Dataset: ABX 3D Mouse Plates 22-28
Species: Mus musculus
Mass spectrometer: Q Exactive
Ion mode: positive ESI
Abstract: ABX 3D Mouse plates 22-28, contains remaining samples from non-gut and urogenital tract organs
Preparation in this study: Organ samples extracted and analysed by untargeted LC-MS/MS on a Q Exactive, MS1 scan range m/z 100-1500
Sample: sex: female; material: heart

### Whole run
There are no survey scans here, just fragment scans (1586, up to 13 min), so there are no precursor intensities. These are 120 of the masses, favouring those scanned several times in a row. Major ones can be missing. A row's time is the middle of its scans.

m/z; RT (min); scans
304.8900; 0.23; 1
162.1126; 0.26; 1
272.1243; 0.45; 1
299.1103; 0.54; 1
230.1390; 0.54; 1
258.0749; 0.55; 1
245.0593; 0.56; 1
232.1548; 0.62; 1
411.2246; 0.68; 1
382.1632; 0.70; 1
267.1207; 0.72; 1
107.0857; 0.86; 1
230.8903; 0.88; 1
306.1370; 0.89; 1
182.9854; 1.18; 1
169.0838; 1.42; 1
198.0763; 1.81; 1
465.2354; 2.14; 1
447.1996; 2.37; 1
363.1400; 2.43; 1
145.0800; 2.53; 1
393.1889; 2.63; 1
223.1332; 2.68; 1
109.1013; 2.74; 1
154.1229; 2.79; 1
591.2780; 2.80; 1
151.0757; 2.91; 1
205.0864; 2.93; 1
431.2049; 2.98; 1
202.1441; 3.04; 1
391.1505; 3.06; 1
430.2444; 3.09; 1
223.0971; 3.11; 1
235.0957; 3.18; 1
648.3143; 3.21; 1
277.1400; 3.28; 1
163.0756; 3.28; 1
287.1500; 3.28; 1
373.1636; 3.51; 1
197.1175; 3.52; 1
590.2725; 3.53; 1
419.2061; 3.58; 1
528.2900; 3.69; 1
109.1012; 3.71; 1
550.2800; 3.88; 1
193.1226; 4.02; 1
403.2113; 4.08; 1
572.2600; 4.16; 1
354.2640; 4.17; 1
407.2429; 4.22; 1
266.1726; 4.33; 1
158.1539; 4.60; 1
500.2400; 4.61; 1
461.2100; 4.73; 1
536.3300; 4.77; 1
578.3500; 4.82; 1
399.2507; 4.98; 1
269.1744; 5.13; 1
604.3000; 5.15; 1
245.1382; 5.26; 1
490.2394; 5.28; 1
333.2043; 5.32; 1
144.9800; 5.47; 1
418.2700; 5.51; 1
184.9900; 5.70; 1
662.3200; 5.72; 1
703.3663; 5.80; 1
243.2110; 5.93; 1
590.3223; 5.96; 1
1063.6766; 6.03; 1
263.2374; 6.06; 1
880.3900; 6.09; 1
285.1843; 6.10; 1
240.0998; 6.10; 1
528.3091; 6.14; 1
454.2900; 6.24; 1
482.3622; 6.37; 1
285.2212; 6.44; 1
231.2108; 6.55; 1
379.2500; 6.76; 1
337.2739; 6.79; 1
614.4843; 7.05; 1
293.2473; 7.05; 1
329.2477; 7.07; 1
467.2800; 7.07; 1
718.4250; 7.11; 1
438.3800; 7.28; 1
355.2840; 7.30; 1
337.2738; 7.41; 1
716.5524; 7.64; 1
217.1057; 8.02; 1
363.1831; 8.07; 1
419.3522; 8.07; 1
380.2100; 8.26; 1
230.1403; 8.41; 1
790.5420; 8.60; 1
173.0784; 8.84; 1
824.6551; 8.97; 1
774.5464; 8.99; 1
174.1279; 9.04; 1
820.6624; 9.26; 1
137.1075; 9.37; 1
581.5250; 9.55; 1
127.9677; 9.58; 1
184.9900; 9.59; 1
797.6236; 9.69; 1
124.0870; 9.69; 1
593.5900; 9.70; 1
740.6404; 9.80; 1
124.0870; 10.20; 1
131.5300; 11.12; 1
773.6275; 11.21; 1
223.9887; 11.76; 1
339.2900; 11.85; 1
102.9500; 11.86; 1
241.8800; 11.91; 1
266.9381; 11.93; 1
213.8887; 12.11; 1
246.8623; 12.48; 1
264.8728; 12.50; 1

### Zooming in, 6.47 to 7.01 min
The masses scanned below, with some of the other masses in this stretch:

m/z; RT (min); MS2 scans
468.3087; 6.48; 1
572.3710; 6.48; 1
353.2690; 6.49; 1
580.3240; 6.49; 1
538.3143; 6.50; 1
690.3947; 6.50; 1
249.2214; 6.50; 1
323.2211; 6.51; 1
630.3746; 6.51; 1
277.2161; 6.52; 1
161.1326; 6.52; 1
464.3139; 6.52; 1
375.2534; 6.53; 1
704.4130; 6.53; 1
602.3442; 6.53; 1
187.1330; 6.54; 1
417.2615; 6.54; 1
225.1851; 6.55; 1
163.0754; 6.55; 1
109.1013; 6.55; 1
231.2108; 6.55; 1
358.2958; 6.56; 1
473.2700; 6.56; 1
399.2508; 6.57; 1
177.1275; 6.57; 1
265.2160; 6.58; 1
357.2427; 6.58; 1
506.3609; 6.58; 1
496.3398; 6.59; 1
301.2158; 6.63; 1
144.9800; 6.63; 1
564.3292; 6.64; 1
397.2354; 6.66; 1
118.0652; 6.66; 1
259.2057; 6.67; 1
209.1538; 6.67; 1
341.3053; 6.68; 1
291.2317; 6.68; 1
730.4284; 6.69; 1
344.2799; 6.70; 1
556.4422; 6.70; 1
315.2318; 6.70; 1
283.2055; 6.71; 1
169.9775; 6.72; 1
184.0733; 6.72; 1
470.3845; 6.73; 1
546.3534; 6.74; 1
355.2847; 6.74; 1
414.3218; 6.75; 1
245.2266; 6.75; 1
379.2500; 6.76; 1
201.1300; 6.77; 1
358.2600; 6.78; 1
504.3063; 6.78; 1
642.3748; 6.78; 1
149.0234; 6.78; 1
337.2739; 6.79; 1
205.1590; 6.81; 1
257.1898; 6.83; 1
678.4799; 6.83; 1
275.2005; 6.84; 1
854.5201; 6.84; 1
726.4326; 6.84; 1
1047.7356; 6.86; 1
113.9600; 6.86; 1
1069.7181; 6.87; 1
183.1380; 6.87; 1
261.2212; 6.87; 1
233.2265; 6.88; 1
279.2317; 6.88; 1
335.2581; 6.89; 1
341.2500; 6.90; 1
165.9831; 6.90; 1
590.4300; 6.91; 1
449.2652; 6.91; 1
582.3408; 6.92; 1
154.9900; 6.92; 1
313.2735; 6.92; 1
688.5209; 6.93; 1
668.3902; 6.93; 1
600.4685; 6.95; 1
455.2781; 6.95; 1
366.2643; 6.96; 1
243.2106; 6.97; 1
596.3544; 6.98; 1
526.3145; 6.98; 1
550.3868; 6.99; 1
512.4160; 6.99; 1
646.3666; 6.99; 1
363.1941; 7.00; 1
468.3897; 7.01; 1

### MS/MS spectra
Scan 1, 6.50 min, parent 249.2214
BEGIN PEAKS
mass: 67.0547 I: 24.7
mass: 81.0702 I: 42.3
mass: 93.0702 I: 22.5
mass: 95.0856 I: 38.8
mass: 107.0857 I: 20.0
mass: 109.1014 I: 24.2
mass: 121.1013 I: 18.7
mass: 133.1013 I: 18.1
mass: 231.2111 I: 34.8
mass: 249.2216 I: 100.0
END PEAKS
Composition C17H29O+; not identified further. (p = 0.99).
Fragment ions:
  m/z 67.0547 C5H7+ (loss of C12H22O)
  m/z 81.0702 C6H9+ (loss of C11H20O)
  m/z 93.0702 C7H9+ (loss of C10H20O)
  m/z 95.0856 C7H11+ (loss of C10H18O)
  m/z 107.0857 C8H11+ (loss of C9H18O)
  m/z 109.1014 C8H13+ (loss of C9H16O)
  m/z 121.1013 C9H13+ (loss of C8H16O)
  m/z 133.1013 C10H13+ (loss of C7H16O)
  m/z 231.2111 C17H27+ (loss of H2O)
  m/z 249.2216 C17H29O+ (precursor)

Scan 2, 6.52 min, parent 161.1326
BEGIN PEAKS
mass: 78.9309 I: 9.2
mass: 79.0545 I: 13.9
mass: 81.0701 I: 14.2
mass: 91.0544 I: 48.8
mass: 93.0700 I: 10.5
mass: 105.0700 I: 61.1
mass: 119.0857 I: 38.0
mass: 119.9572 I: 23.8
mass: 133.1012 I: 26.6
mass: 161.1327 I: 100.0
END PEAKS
Composition C12H17+; not identified further. (p = 1.00).
Fragment ions:
  m/z 79.0545 C6H7+ (loss of C6H10)
  m/z 81.0701 C6H9+ (loss of C6H8)
  m/z 91.0544 C7H7+ (loss of C5H10)
  m/z 93.0700 C7H9+ (loss of C5H8)
  m/z 105.0700 C8H9+ (loss of C4H8)
  m/z 119.0857 C9H11+ (loss of C3H6)
  m/z 133.1012 C10H13+ (loss of C2H4)
  m/z 161.1327 C12H17+ (precursor)

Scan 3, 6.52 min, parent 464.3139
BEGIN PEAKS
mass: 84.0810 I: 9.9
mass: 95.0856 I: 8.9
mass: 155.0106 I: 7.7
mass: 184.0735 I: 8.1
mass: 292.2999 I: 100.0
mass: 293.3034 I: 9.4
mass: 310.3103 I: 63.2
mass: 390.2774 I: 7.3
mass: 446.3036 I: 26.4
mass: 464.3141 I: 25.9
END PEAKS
C23H47NO6P+; most likely C23H46NO6P as [M+H]+. No structure assigned. (p = 0.98). Likely class: Glycerophospholipids.
Structure candidates for C23H46NO6P [M+H]+, most likely first:
  CCCCCC=CCC=CCCCCCCCCNCCOP(=O)(O)OCC(O)CO (in silico): 13%
  none of these: 87%
Fragment ions:
  m/z 84.0810 C5H10N+
  m/z 95.0856 C7H11+
  m/z 155.0106 C3H8O5P+
  m/z 184.0735 C5H15NO4P+
  m/z 292.2999 C20H38N+ (loss of C3H9O6P)
  m/z 310.3103 C20H40NO+ (loss of C3H7O5P)
  m/z 390.2774 C20H41NO4P+ (loss of C3H6O2)
  m/z 446.3036 C23H45NO5P+ (loss of H2O)
  m/z 464.3141 C23H47NO6P+ (precursor)

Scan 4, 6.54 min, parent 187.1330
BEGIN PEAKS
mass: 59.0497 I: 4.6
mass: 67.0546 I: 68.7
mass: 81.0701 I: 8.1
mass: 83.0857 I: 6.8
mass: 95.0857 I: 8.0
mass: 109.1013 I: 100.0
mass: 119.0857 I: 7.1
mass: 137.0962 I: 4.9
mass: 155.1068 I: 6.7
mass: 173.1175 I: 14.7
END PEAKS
C10H19O3+; most likely C10H18O3 as [M+H]+. No structure assigned. (p = 0.99).
Structure candidates for C10H18O3 [M+H]+, most likely first:
  Methyl 9-oxononanoate, COC(=O)CCCCCCCC=O: 18%
  none of these: 82%
Fragment ions:
  m/z 59.0497 C3H7O+ (loss of C7H12O2)
  m/z 67.0546 C5H7+ (loss of C5H12O3)
  m/z 81.0701 C6H9+ (loss of C4H10O3)
  m/z 83.0857 C6H11+ (loss of C4H8O3)
  m/z 95.0857 C7H11+ (loss of C3H8O3)
  m/z 109.1013 C8H13+ (loss of C2H6O3)
  m/z 119.0857 C9H11+
  m/z 137.0962 C9H13O+
  m/z 155.1068 C9H15O2+ (loss of CH4O)
  m/z 173.1175 C9H17O3+ (loss of CH2)

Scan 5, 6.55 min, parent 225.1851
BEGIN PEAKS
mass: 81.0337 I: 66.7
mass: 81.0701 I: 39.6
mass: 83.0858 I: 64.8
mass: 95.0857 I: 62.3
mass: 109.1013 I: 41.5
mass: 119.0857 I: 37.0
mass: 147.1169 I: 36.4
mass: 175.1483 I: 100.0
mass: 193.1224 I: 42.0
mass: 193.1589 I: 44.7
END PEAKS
Composition C14H25O2+; not identified further. (p = 0.98). Likely class: Fatty Acyls.
Fragment ions:
  m/z 81.0337 C5H5O+ (loss of C9H20O)
  m/z 81.0701 C6H9+ (loss of C8H16O2)
  m/z 83.0858 C6H11+ (loss of C8H14O2)
  m/z 95.0857 C7H11+ (loss of C7H14O2)
  m/z 109.1013 C8H13+ (loss of C6H12O2)
  m/z 119.0857 C9H11+
  m/z 147.1169 C11H15+
  m/z 175.1483 C13H19+
  m/z 193.1589 C13H21O+ (loss of CH4O)

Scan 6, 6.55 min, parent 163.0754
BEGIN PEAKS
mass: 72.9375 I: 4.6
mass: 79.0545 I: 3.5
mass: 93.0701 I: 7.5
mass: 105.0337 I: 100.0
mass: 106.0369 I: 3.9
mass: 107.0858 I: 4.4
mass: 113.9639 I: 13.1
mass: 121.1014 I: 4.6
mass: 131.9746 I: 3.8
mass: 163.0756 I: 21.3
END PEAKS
Composition C10H11O2+; not identified further. (p = 1.00).
Structure candidates for C10H10O2 [M+H]+, most likely first:
  Allyl benzoate, C=CCOC(=O)c1ccccc1: 20%
  Benzoylacetone, CC(=O)CC(=O)c1ccccc1: 10%
  cyclopropyl benzoate, O=C(OC1CC1)c1ccccc1: 6%
  none of these: 64%
Fragment ions:
  m/z 93.0701 C7H9+ (loss of C3H2O2)
  m/z 105.0337 C7H5O+ (loss of C3H6O)
  m/z 107.0858 C8H11+ (loss of C2O2)
  m/z 163.0756 C10H11O2+ (precursor)

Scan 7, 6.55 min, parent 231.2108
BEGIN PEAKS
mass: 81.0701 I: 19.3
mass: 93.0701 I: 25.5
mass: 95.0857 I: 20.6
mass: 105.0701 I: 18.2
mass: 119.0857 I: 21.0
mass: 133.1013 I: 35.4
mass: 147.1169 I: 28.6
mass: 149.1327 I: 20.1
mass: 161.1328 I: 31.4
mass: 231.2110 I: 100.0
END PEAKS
Composition C17H27+; not identified further. (p = 1.00).
Fragment ions:
  m/z 81.0701 C6H9+ (loss of C11H18)
  m/z 93.0701 C7H9+ (loss of C10H18)
  m/z 95.0857 C7H11+ (loss of C10H16)
  m/z 105.0701 C8H9+ (loss of C9H18)
  m/z 119.0857 C9H11+ (loss of C8H16)
  m/z 133.1013 C10H13+ (loss of C7H14)
  m/z 147.1169 C11H15+ (loss of C6H12)
  m/z 149.1327 C11H17+ (loss of C6H10)
  m/z 161.1328 C12H17+ (loss of C5H10)
  m/z 231.2110 C17H27+ (precursor)

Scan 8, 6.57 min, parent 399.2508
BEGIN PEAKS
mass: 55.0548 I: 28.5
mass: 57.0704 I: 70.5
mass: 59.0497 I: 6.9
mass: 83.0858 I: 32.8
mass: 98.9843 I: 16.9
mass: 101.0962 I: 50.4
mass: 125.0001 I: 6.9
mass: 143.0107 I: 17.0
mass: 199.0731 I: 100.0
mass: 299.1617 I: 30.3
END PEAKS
[M+H]+ of C18H39O7P: Tri(butoxyethyl)phosphate, CCCCOCCOP(=O)(OCCOCCCC)OCCOCCCC. (p = 0.97). Likely class: Organic phosphoric acids and derivatives.
Structure candidates for C18H39O7P [M+H]+, most likely first:
  Tri(butoxyethyl)phosphate, CCCCOCCOP(=O)(OCCOCCCC)OCCOCCCC: 97%
  none of these: 3%
Fragment ions:
  m/z 55.0548 C4H7+
  m/z 57.0704 C4H9+
  m/z 59.0497 C3H7O+
  m/z 83.0858 C6H11+
  m/z 98.9843 H4O4P+
  m/z 101.0962 C6H13O+
  m/z 125.0001 C2H6O4P+
  m/z 143.0107 C2H8O5P+
  m/z 199.0731 C6H16O5P+
  m/z 299.1617 C12H28O6P+ (loss of C6H12O)

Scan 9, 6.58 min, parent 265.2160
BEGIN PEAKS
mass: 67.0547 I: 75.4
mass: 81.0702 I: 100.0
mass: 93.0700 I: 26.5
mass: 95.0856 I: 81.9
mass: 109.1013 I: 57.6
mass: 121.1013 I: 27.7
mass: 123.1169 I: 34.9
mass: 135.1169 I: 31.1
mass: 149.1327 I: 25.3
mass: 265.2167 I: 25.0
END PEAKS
Composition C17H29O2+; not identified further. (p = 1.00).
Fragment ions:
  m/z 67.0547 C5H7+ (loss of C12H22O2)
  m/z 81.0702 C6H9+ (loss of C11H20O2)
  m/z 93.0700 C7H9+ (loss of C10H20O2)
  m/z 95.0856 C7H11+ (loss of C10H18O2)
  m/z 109.1013 C8H13+ (loss of C9H16O2)
  m/z 121.1013 C9H13+ (loss of C8H16O2)
  m/z 123.1169 C9H15+ (loss of C8H14O2)
  m/z 135.1169 C10H15+ (loss of C7H14O2)
  m/z 149.1327 C11H17+ (loss of C6H12O2)
  m/z 265.2167 C17H29O2+ (precursor)

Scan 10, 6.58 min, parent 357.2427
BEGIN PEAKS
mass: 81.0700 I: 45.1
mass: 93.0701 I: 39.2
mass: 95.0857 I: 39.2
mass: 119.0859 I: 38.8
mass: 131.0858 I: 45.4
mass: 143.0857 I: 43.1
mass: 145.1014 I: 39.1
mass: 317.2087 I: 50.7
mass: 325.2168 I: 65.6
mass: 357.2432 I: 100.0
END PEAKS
Composition C23H33O3+; not identified further. (p = 0.99).
Fragment ions:
  m/z 81.0700 C6H9+
  m/z 93.0701 C7H9+
  m/z 95.0857 C7H11+
  m/z 119.0859 C9H11+
  m/z 131.0858 C10H11+
  m/z 143.0857 C11H11+
  m/z 145.1014 C11H13+
  m/z 325.2168 C22H29O2+ (loss of CH4O)
  m/z 357.2432 C23H33O3+ (precursor)

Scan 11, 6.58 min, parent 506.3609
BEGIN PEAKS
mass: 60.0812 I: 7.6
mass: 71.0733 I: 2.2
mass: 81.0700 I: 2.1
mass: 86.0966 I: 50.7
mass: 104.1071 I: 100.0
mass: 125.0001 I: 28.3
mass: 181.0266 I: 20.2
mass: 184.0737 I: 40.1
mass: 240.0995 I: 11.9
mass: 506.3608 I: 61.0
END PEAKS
Lipid LPC O-18:2 (C26H52NO6P, [M+H]+); chains and positions are not fixed. (p = 0.93).
Fragment ions:
  m/z 60.0812 C3H10N+
  m/z 86.0966 C5H12N+
  m/z 104.1071 C5H14NO+
  m/z 125.0001 C2H6O4P+
  m/z 181.0266 C5H10O5P+
  m/z 184.0737 C5H15NO4P+
  m/z 240.0995 C8H19NO5P+
  m/z 506.3608 C26H53NO6P+ (precursor)

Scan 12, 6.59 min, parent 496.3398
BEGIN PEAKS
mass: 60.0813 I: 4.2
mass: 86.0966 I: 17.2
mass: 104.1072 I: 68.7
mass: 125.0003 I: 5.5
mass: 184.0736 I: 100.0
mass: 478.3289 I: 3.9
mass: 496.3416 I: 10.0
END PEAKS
Fragments are those of a lysophosphatidylcholine. Mass fits LPC 16:0, C24H50NO7P, as [M+H]+. The spectrum gives chain length, not branching or attachment site.
Fragment ions:
  m/z 60.0813 C3H10N+
  m/z 86.0966 C5H12N+
  m/z 104.1072 C5H14NO+
  m/z 125.0003 C2H6O4P+
  m/z 184.0736 C5H15NO4P+
  m/z 496.3416 C24H51NO7P+ (precursor)

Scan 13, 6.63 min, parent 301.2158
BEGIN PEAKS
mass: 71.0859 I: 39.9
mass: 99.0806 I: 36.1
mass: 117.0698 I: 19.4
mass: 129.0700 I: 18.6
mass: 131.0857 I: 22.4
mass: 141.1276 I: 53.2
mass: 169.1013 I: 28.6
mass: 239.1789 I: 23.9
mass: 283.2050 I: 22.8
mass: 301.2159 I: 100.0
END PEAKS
Composition C20H29O2+; not identified further. (p = 0.99).
Fragment ions:
  m/z 71.0859 C5H11+
  m/z 99.0806 C6H11O+
  m/z 117.0698 C9H9+ (loss of C11H20O2)
  m/z 129.0700 C10H9+ (loss of C10H20O2)
  m/z 131.0857 C10H11+ (loss of C10H18O2)
  m/z 141.1276 C9H17O+ (loss of C11H12O)
  m/z 169.1013 C13H13+ (loss of C7H16O2)
  m/z 239.1789 C18H23+ (loss of C2H6O2)
  m/z 283.2050 C20H27O+ (loss of H2O)
  m/z 301.2159 C20H29O2+ (precursor)

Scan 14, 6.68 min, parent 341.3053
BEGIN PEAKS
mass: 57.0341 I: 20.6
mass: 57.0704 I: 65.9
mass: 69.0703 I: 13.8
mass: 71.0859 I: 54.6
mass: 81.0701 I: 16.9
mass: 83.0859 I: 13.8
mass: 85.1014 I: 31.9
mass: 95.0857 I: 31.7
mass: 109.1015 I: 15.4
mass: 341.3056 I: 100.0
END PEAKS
Composition C21H41O3+; not identified further. (p = 1.00). Likely class: Glycerolipids.
Fragment ions:
  m/z 57.0341 C3H5O+
  m/z 57.0704 C4H9+
  m/z 69.0703 C5H9+
  m/z 71.0859 C5H11+
  m/z 81.0701 C6H9+
  m/z 83.0859 C6H11+
  m/z 85.1014 C6H13+
  m/z 95.0857 C7H11+
  m/z 109.1015 C8H13+
  m/z 341.3056 C21H41O3+ (precursor)

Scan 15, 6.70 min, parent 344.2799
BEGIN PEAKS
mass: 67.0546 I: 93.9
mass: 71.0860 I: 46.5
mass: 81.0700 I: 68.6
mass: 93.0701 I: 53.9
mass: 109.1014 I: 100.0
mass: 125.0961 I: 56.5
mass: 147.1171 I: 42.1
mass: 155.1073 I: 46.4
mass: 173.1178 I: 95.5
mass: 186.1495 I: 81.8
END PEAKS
Composition C19H38NO4+; not identified further. (p = 1.00).
Fragment ions:
  m/z 67.0546 C5H7+
  m/z 71.0860 C5H11+
  m/z 81.0700 C6H9+
  m/z 93.0701 C7H9+
  m/z 109.1014 C8H13+
  m/z 125.0961 C8H13O+
  m/z 147.1171 C11H15+
  m/z 155.1073 C9H15O2+ (loss of C10H23NO2)
  m/z 173.1178 C9H17O3+ (loss of C10H21NO)
  m/z 186.1495 C10H20NO2+ (loss of C9H18O2)

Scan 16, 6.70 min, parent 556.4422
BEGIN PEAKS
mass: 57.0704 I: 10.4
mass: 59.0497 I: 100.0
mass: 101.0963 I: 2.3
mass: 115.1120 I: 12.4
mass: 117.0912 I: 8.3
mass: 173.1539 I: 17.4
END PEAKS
C28H62NO9+; most likely C28H58O9 as [M+NH4]+. No structure assigned. (p = 0.96). Likely class: Organooxygen compounds.
Structure candidates for C28H58O9 [M+NH4]+, most likely first:
  CCCCOCC(C)OCC(C)OCC(C)OCC(C)OCC(C)OCC(C)OCC(C)OCC(C)O: 49%
  CCCCOC(C)COC(C)COC(C)COC(C)COC(C)COC(C)COC(C)COC(C)CO: 8%
  none of these: 43%
Fragment ions:
  m/z 57.0704 C4H9+
  m/z 59.0497 C3H7O+
  m/z 115.1120 C7H15O+
  m/z 117.0912 C6H13O2+
  m/z 173.1539 C10H21O2+

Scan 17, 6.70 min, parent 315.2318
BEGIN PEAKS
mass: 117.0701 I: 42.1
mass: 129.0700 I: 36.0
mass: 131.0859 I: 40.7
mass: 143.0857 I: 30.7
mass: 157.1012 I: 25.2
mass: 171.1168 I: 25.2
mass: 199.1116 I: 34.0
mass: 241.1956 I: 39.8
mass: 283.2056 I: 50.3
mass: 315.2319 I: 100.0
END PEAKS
Composition C21H31O2+; not identified further. (p = 1.00).
Fragment ions:
  m/z 117.0701 C9H9+ (loss of C12H22O2)
  m/z 129.0700 C10H9+ (loss of C11H22O2)
  m/z 131.0859 C10H11+ (loss of C11H20O2)
  m/z 143.0857 C11H11+ (loss of C10H20O2)
  m/z 157.1012 C12H13+ (loss of C9H18O2)
  m/z 171.1168 C13H15+ (loss of C8H16O2)
  m/z 199.1116 C14H15O+ (loss of C7H16O)
  m/z 241.1956 C18H25+ (loss of C3H6O2)
  m/z 283.2056 C20H27O+ (loss of CH4O)
  m/z 315.2319 C21H31O2+ (precursor)

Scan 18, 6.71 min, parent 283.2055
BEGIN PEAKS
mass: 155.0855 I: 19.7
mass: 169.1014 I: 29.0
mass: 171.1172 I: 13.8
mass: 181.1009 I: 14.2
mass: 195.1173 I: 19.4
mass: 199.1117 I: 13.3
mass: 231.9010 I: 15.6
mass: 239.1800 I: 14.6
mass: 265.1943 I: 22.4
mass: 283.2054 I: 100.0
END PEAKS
Composition C20H27O+; not identified further. (p = 0.98).
Fragment ions:
  m/z 155.0855 C12H11+ (loss of C8H16O)
  m/z 169.1014 C13H13+ (loss of C7H14O)
  m/z 171.1172 C13H15+ (loss of C7H12O)
  m/z 181.1009 C14H13+ (loss of C6H14O)
  m/z 195.1173 C15H15+ (loss of C5H12O)
  m/z 199.1117 C14H15O+ (loss of C6H12)
  m/z 239.1800 C18H23+ (loss of C2H4O)
  m/z 283.2054 C20H27O+ (precursor)

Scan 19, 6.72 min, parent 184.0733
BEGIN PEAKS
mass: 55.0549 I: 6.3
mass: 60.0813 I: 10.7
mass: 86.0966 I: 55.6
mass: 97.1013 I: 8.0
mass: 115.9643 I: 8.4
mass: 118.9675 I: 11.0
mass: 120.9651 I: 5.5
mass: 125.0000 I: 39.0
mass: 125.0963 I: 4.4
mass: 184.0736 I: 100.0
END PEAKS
Composition C5H15NO4P+; not identified further. (p = 1.00). Likely class: Organonitrogen compounds.
Fragment ions:
  m/z 55.0549 C4H7+
  m/z 60.0813 C3H10N+ (loss of C2H5O4P)
  m/z 86.0966 C5H12N+ (loss of H3PO4)
  m/z 125.0000 C2H6O4P+ (loss of C3H9N)
  m/z 184.0736 C5H15NO4P+ (precursor)

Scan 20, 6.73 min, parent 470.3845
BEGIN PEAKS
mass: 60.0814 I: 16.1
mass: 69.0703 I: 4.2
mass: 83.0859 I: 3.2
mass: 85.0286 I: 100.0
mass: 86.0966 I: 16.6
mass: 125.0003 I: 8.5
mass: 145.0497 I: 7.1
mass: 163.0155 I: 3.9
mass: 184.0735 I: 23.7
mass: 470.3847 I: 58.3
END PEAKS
acylcarnitine; CAR 20:1;O; C27H51NO5; [M+H]+. The places of the oxygens and of any double bond are not determined.
Fragment ions:
  m/z 60.0814 C3H10N+
  m/z 69.0703 C5H9+
  m/z 85.0286 C4H5O2+
  m/z 86.0966 C5H12N+
  m/z 145.0497 C6H9O4+
  m/z 470.3847 C27H52NO5+ (precursor)

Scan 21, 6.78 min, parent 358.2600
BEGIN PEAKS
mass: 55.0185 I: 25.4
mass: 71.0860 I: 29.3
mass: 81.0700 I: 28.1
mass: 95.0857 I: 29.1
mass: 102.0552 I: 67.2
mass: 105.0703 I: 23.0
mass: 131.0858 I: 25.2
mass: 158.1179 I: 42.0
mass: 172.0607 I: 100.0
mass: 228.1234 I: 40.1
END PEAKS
C19H36NO5+; most likely C19H35NO5 as [M+H]+. No structure assigned. (p = 0.82). Likely class: Carboxylic acids and derivatives. A better scan would help confirm this.
Fragment ions:
  m/z 55.0185 C3H3O+
  m/z 71.0860 C5H11+
  m/z 81.0700 C6H9+
  m/z 95.0857 C7H11+
  m/z 102.0552 C4H8NO2+
  m/z 105.0703 C8H9+
  m/z 131.0858 C10H11+
  m/z 158.1179 C8H16NO2+
  m/z 172.0607 C7H10NO4+ (loss of C12H26O)
  m/z 228.1234 C11H18NO4+ (loss of C8H18O)

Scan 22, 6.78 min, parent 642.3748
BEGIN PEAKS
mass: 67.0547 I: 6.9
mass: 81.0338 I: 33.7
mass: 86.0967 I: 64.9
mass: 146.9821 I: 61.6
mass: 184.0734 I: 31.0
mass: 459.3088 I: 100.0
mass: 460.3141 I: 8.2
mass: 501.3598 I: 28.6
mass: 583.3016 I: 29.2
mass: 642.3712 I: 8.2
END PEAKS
Tentative composition C31H58NNaO9P+. (p = 0.77). Likely class: Glycerophospholipids.
Fragment ions:
  m/z 67.0547 C5H7+
  m/z 81.0338 C5H5O+
  m/z 86.0967 C5H12N+
  m/z 146.9821 C2H5NaO4P+
  m/z 583.3016 C28H49NaO9P+ (loss of C3H9N)
  m/z 642.3712 C31H58NNaO9P+ (precursor)

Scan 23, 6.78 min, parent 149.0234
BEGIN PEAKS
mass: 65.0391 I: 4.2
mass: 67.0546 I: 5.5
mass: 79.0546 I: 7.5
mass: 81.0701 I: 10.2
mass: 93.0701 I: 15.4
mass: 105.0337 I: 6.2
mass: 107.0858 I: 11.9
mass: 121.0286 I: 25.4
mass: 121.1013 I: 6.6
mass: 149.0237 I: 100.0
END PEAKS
Composition C8H5O3+; not identified further.

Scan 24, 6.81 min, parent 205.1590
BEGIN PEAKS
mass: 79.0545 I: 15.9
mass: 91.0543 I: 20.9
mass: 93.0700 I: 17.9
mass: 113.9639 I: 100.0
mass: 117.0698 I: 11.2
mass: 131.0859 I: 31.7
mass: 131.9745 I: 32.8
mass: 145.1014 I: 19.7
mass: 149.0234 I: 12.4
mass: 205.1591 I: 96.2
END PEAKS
Composition C14H21O+; not identified further. (p = 1.00).
Fragment ions:
  m/z 79.0545 C6H7+ (loss of C8H14O)
  m/z 91.0543 C7H7+ (loss of C7H14O)
  m/z 93.0700 C7H9+ (loss of C7H12O)
  m/z 117.0698 C9H9+ (loss of C5H12O)
  m/z 131.0859 C10H11+ (loss of C4H10O)
  m/z 145.1014 C11H13+ (loss of C3H8O)
  m/z 205.1591 C14H21O+ (precursor)

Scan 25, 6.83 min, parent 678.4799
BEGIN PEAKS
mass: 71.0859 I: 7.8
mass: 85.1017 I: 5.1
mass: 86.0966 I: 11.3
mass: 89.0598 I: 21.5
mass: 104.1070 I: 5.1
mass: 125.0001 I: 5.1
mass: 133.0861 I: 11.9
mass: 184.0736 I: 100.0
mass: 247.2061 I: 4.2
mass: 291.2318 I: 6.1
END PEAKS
By mass alone: 133.0861 C6H13O3+, 104.1070 C5H14NO+, 89.0598 C4H9O2+, 86.0966 C5H12N+, 85.1017 C6H13+, 71.0859 C5H11+.

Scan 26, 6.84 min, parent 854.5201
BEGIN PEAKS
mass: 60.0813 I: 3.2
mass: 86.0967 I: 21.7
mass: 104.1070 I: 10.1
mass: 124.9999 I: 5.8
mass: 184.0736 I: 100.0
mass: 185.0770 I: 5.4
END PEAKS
By mass alone: 104.1070 C5H14NO+, 86.0967 C5H12N+.

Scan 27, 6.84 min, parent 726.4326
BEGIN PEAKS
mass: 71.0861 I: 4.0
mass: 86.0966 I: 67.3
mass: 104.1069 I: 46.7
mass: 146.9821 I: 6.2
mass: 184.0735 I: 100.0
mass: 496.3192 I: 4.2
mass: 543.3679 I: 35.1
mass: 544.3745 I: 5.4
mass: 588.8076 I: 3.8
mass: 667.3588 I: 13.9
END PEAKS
Tentative composition C36H66NNaO10P+. (p = 0.79). Likely class: Glycerophospholipids.
Fragment ions:
  m/z 71.0861 C5H11+
  m/z 86.0966 C5H12N+
  m/z 104.1069 C5H14NO+
  m/z 146.9821 C2H5NaO4P+
  m/z 544.3745 C27H56NNaO6P+ (loss of C9H10O4)
  m/z 667.3588 C33H57NaO10P+ (loss of C3H9N)

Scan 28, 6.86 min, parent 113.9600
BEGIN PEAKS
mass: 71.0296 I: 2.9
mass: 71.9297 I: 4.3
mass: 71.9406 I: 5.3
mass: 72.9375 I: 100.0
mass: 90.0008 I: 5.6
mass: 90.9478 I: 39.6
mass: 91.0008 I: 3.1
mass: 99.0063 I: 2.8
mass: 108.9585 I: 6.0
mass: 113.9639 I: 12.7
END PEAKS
Likely inorganic or metal-containing ion. (p = 0.80)

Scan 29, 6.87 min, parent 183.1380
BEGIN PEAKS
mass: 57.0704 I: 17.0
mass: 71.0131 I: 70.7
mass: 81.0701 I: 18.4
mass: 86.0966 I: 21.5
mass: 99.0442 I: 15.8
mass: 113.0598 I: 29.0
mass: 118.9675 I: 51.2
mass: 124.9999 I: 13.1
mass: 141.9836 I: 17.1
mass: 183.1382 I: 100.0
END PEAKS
By mass alone: 113.0598 C6H9O2+, 99.0442 C5H7O2+, 81.0701 C6H9+, 71.0131 C3H3O2+, 57.0704 C4H9+.

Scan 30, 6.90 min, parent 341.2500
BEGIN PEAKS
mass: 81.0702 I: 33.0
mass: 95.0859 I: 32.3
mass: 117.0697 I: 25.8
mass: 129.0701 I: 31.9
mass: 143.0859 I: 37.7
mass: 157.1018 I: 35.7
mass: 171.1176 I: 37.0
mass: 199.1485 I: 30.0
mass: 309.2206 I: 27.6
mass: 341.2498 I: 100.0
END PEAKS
Tentative composition C23H33O2+. (p = 0.80).
Fragment ions:
  m/z 81.0702 C6H9+
  m/z 95.0859 C7H11+
  m/z 117.0697 C9H9+
  m/z 129.0701 C10H9+
  m/z 143.0859 C11H11+ (loss of C12H22O2)
  m/z 157.1018 C12H13+ (loss of C11H20O2)
  m/z 171.1176 C13H15+ (loss of C10H18O2)
  m/z 199.1485 C15H19+ (loss of C8H14O2)
  m/z 309.2206 C22H29O+ (loss of CH4O)
  m/z 341.2498 C23H33O2+ (precursor)

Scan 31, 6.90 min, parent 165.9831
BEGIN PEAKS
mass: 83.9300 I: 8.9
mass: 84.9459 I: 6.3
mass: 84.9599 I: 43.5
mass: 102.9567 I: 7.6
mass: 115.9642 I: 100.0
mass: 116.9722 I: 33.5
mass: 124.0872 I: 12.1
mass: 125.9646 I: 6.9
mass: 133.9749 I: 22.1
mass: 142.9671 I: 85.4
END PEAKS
Likely inorganic or metal-containing ion. (p = 0.80)

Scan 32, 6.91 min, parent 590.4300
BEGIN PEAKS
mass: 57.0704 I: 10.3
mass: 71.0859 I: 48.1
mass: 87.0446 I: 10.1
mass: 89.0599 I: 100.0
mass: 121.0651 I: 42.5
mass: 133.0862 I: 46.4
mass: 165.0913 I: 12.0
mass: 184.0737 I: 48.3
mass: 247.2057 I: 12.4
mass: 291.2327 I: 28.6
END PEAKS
By mass alone: 133.0862 C6H13O3+, 121.0651 C8H9O+, 89.0599 C4H9O2+, 87.0446 C4H7O2+, 71.0859 C5H11+, 57.0704 C4H9+.

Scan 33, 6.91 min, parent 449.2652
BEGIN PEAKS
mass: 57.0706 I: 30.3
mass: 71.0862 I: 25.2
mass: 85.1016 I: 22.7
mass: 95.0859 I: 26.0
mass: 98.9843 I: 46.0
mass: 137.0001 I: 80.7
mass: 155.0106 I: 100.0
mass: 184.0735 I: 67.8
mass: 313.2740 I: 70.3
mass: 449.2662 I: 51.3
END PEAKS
By mass alone: 95.0859 C7H11+, 85.1016 C6H13+, 71.0862 C5H11+, 57.0706 C4H9+.

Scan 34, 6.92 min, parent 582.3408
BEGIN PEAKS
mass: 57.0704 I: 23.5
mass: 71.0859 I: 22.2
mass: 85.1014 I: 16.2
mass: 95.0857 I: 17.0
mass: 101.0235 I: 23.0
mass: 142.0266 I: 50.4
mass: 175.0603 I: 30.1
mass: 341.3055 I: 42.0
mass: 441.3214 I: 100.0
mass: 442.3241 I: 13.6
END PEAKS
A weak lead: PE 22:1;O2, C27H52NO10P, [M+H]+. (p = 0.89).
Fragment ions:
  m/z 57.0704 C4H9+
  m/z 71.0859 C5H11+
  m/z 85.1014 C6H13+
  m/z 95.0857 C7H11+
  m/z 101.0235 C4H5O3+
  m/z 142.0266 C2H9NO4P+
  m/z 175.0603 C7H11O5+
  m/z 341.3055 C21H41O3+
  m/z 441.3214 C25H45O6+ (loss of C2H8NO4P)

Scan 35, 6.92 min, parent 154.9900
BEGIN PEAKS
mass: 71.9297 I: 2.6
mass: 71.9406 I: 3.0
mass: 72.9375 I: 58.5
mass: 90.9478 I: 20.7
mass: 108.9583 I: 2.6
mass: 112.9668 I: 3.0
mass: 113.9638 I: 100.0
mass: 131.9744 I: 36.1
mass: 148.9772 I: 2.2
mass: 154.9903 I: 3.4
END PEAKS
Likely inorganic or metal-containing ion. (p = 0.80)

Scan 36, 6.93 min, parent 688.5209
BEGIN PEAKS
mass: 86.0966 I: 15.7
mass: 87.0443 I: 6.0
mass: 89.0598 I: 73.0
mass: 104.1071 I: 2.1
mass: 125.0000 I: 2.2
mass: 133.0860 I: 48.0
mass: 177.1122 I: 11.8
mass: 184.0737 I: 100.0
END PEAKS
By mass alone: 133.0860 C6H13O3+, 89.0598 C4H9O2+, 87.0443 C4H7O2+, 86.0966 C5H12N+.

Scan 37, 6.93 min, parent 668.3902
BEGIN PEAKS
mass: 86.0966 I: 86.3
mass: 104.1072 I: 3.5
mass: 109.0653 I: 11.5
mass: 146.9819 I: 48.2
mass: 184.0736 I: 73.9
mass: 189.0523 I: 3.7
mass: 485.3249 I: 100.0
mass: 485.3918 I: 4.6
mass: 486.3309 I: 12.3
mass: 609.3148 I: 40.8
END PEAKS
Tentative composition C33H60NNaO9P+.
Fragment ions:
  m/z 86.0966 C5H12N+
  m/z 109.0653 C7H9O+
  m/z 146.9819 C2H5NaO4P+
  m/z 609.3148 C30H51NaO9P+ (loss of C3H9N)

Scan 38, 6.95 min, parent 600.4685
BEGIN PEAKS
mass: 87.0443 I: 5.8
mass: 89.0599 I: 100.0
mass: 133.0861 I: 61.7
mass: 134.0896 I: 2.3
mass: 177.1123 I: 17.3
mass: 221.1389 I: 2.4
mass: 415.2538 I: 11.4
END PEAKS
[M+NH4]+ of C30H62O10; probably Polidocanol, CCCCCCCCCCCCOCCOCCOCCOCCOCCOCCOCCOCCOCCO or a near isomer. (p = 0.86). Likely class: Organooxygen compounds.
Fragment ions:
  m/z 87.0443 C4H7O2+
  m/z 89.0599 C4H9O2+
  m/z 133.0861 C6H13O3+
  m/z 177.1123 C8H17O4+
  m/z 415.2538 C18H39O10+ (loss of C12H27N)

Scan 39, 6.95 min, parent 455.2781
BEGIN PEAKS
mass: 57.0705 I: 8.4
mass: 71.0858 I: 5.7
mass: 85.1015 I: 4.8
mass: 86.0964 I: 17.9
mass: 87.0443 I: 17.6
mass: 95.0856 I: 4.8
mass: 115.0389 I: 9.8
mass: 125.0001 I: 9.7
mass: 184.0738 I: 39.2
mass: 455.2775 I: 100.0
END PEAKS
By mass alone: 115.0389 C5H7O3+, 95.0856 C7H11+, 87.0443 C4H7O2+, 86.0964 C5H12N+, 85.1015 C6H13+, 71.0858 C5H11+, 57.0705 C4H9+.

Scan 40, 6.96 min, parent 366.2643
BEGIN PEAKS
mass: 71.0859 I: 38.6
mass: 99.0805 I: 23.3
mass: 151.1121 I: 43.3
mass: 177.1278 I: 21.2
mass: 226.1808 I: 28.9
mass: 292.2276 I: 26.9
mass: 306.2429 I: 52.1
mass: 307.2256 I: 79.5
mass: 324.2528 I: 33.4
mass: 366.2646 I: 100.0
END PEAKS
Composition C21H36NO4+; not identified further. (p = 0.99).
Fragment ions:
  m/z 71.0859 C5H11+
  m/z 99.0805 C6H11O+
  m/z 151.1121 C10H15O+
  m/z 177.1278 C12H17O+ (loss of C9H19NO3)
  m/z 226.1808 C13H24NO2+ (loss of C8H12O2)
  m/z 292.2276 C18H30NO2+ (loss of C3H6O2)
  m/z 306.2429 C19H32NO2+ (loss of C2H4O2)
  m/z 324.2528 C19H34NO3+ (loss of C2H2O)
  m/z 366.2646 C21H36NO4+ (precursor)

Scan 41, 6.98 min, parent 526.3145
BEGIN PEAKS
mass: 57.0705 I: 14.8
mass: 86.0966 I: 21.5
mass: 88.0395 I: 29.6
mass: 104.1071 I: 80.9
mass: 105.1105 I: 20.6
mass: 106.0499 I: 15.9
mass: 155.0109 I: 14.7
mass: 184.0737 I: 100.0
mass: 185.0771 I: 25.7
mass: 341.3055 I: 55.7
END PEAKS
A weak lead: LPS 18:0, C24H48NO9P, [M+H]+. (p = 0.90).
Fragment ions:
  m/z 57.0705 C4H9+
  m/z 86.0966 C5H12N+
  m/z 88.0395 C3H6NO2+
  m/z 104.1071 C5H14NO+
  m/z 106.0499 C3H8NO3+
  m/z 155.0109 C3H8O5P+
  m/z 184.0737 C5H15NO4P+
  m/z 341.3055 C21H41O3+ (loss of C3H8NO6P)

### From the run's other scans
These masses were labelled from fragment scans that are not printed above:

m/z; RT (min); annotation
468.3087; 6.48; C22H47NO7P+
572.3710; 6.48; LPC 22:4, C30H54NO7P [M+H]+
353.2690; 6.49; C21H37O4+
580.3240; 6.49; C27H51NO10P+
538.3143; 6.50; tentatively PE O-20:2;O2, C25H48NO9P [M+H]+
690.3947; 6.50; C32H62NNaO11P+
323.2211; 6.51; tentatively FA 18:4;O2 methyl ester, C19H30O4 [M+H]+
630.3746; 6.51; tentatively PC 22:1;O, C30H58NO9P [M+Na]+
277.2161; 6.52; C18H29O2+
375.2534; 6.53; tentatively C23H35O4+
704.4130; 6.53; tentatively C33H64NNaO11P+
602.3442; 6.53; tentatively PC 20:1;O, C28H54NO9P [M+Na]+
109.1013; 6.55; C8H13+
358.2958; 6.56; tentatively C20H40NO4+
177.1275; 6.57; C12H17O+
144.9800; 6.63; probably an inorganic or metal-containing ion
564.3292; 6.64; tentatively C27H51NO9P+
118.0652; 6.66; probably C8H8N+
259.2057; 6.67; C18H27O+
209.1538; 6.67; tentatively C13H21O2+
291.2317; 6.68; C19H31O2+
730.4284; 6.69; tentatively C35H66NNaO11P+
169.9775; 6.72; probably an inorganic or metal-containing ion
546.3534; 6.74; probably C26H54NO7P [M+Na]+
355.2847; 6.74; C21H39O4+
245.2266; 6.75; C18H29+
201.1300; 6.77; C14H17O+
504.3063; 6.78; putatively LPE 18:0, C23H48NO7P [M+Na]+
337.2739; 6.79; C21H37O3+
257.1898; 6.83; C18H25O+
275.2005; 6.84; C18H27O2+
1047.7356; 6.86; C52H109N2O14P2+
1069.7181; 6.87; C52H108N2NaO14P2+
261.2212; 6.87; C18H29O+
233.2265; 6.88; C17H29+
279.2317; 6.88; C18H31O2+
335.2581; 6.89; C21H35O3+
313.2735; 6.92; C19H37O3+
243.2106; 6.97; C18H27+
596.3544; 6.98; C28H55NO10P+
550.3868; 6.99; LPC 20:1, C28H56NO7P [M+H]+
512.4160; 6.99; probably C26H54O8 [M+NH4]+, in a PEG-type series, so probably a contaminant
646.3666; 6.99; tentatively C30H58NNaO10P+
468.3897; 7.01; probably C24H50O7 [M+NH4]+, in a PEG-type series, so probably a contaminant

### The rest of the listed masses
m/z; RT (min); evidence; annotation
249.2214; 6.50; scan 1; C17H29O+
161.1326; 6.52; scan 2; C12H17+
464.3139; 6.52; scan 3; probably C23H46NO6P [M+H]+
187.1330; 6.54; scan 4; probably C10H18O3 [M+H]+
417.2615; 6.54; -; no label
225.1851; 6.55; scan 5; C14H25O2+
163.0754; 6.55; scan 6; C10H11O2+
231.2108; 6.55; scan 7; C17H27+
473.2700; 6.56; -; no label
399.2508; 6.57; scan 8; Tri(butoxyethyl)phosphate, C18H39O7P [M+H]+, usually a lab contaminant
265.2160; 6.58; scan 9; C17H29O2+
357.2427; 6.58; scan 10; C23H33O3+
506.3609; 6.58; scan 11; LPC O-18:2, C26H52NO6P [M+H]+
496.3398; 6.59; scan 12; LPC 16:0, C24H50NO7P [M+H]+
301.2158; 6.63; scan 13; C20H29O2+
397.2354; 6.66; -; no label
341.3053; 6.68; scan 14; C21H41O3+
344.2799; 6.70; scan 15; C19H38NO4+
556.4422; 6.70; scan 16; probably C28H58O9 [M+NH4]+, in a PEG-type series, so probably a contaminant
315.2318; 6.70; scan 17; C21H31O2+
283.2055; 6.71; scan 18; C20H27O+
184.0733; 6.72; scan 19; C5H15NO4P+
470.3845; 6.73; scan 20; CAR 20:1;O, C27H51NO5 [M+H]+
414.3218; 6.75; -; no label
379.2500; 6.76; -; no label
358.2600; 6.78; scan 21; probably C19H35NO5 [M+H]+
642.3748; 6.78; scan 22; tentatively C31H58NNaO9P+
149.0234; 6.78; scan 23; probably C8H5O3+
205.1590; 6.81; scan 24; C14H21O+
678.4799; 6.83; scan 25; no label
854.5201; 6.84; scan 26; no label
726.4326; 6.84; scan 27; tentatively C36H66NNaO10P+
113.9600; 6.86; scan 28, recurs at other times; probably an inorganic or metal-containing ion (perhaps background, or a peak's tail)
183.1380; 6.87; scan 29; no label
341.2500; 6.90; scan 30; tentatively C23H33O2+
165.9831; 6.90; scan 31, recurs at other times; probably an inorganic or metal-containing ion (perhaps background, or a peak's tail)
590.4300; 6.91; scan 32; no label
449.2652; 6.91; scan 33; no label
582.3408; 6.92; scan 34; tentatively PE 22:1;O2, C27H52NO10P [M+H]+
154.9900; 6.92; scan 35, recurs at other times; probably an inorganic or metal-containing ion (perhaps background, or a peak's tail)
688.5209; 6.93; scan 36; no label
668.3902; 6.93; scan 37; tentatively C33H60NNaO9P+
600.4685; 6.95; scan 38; likely Polidocanol or an isomer, C30H62O10 [M+NH4]+, usually a lab contaminant
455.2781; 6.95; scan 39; no label
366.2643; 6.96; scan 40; C21H36NO4+
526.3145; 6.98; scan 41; tentatively LPS 18:0, C24H48NO9P [M+H]+
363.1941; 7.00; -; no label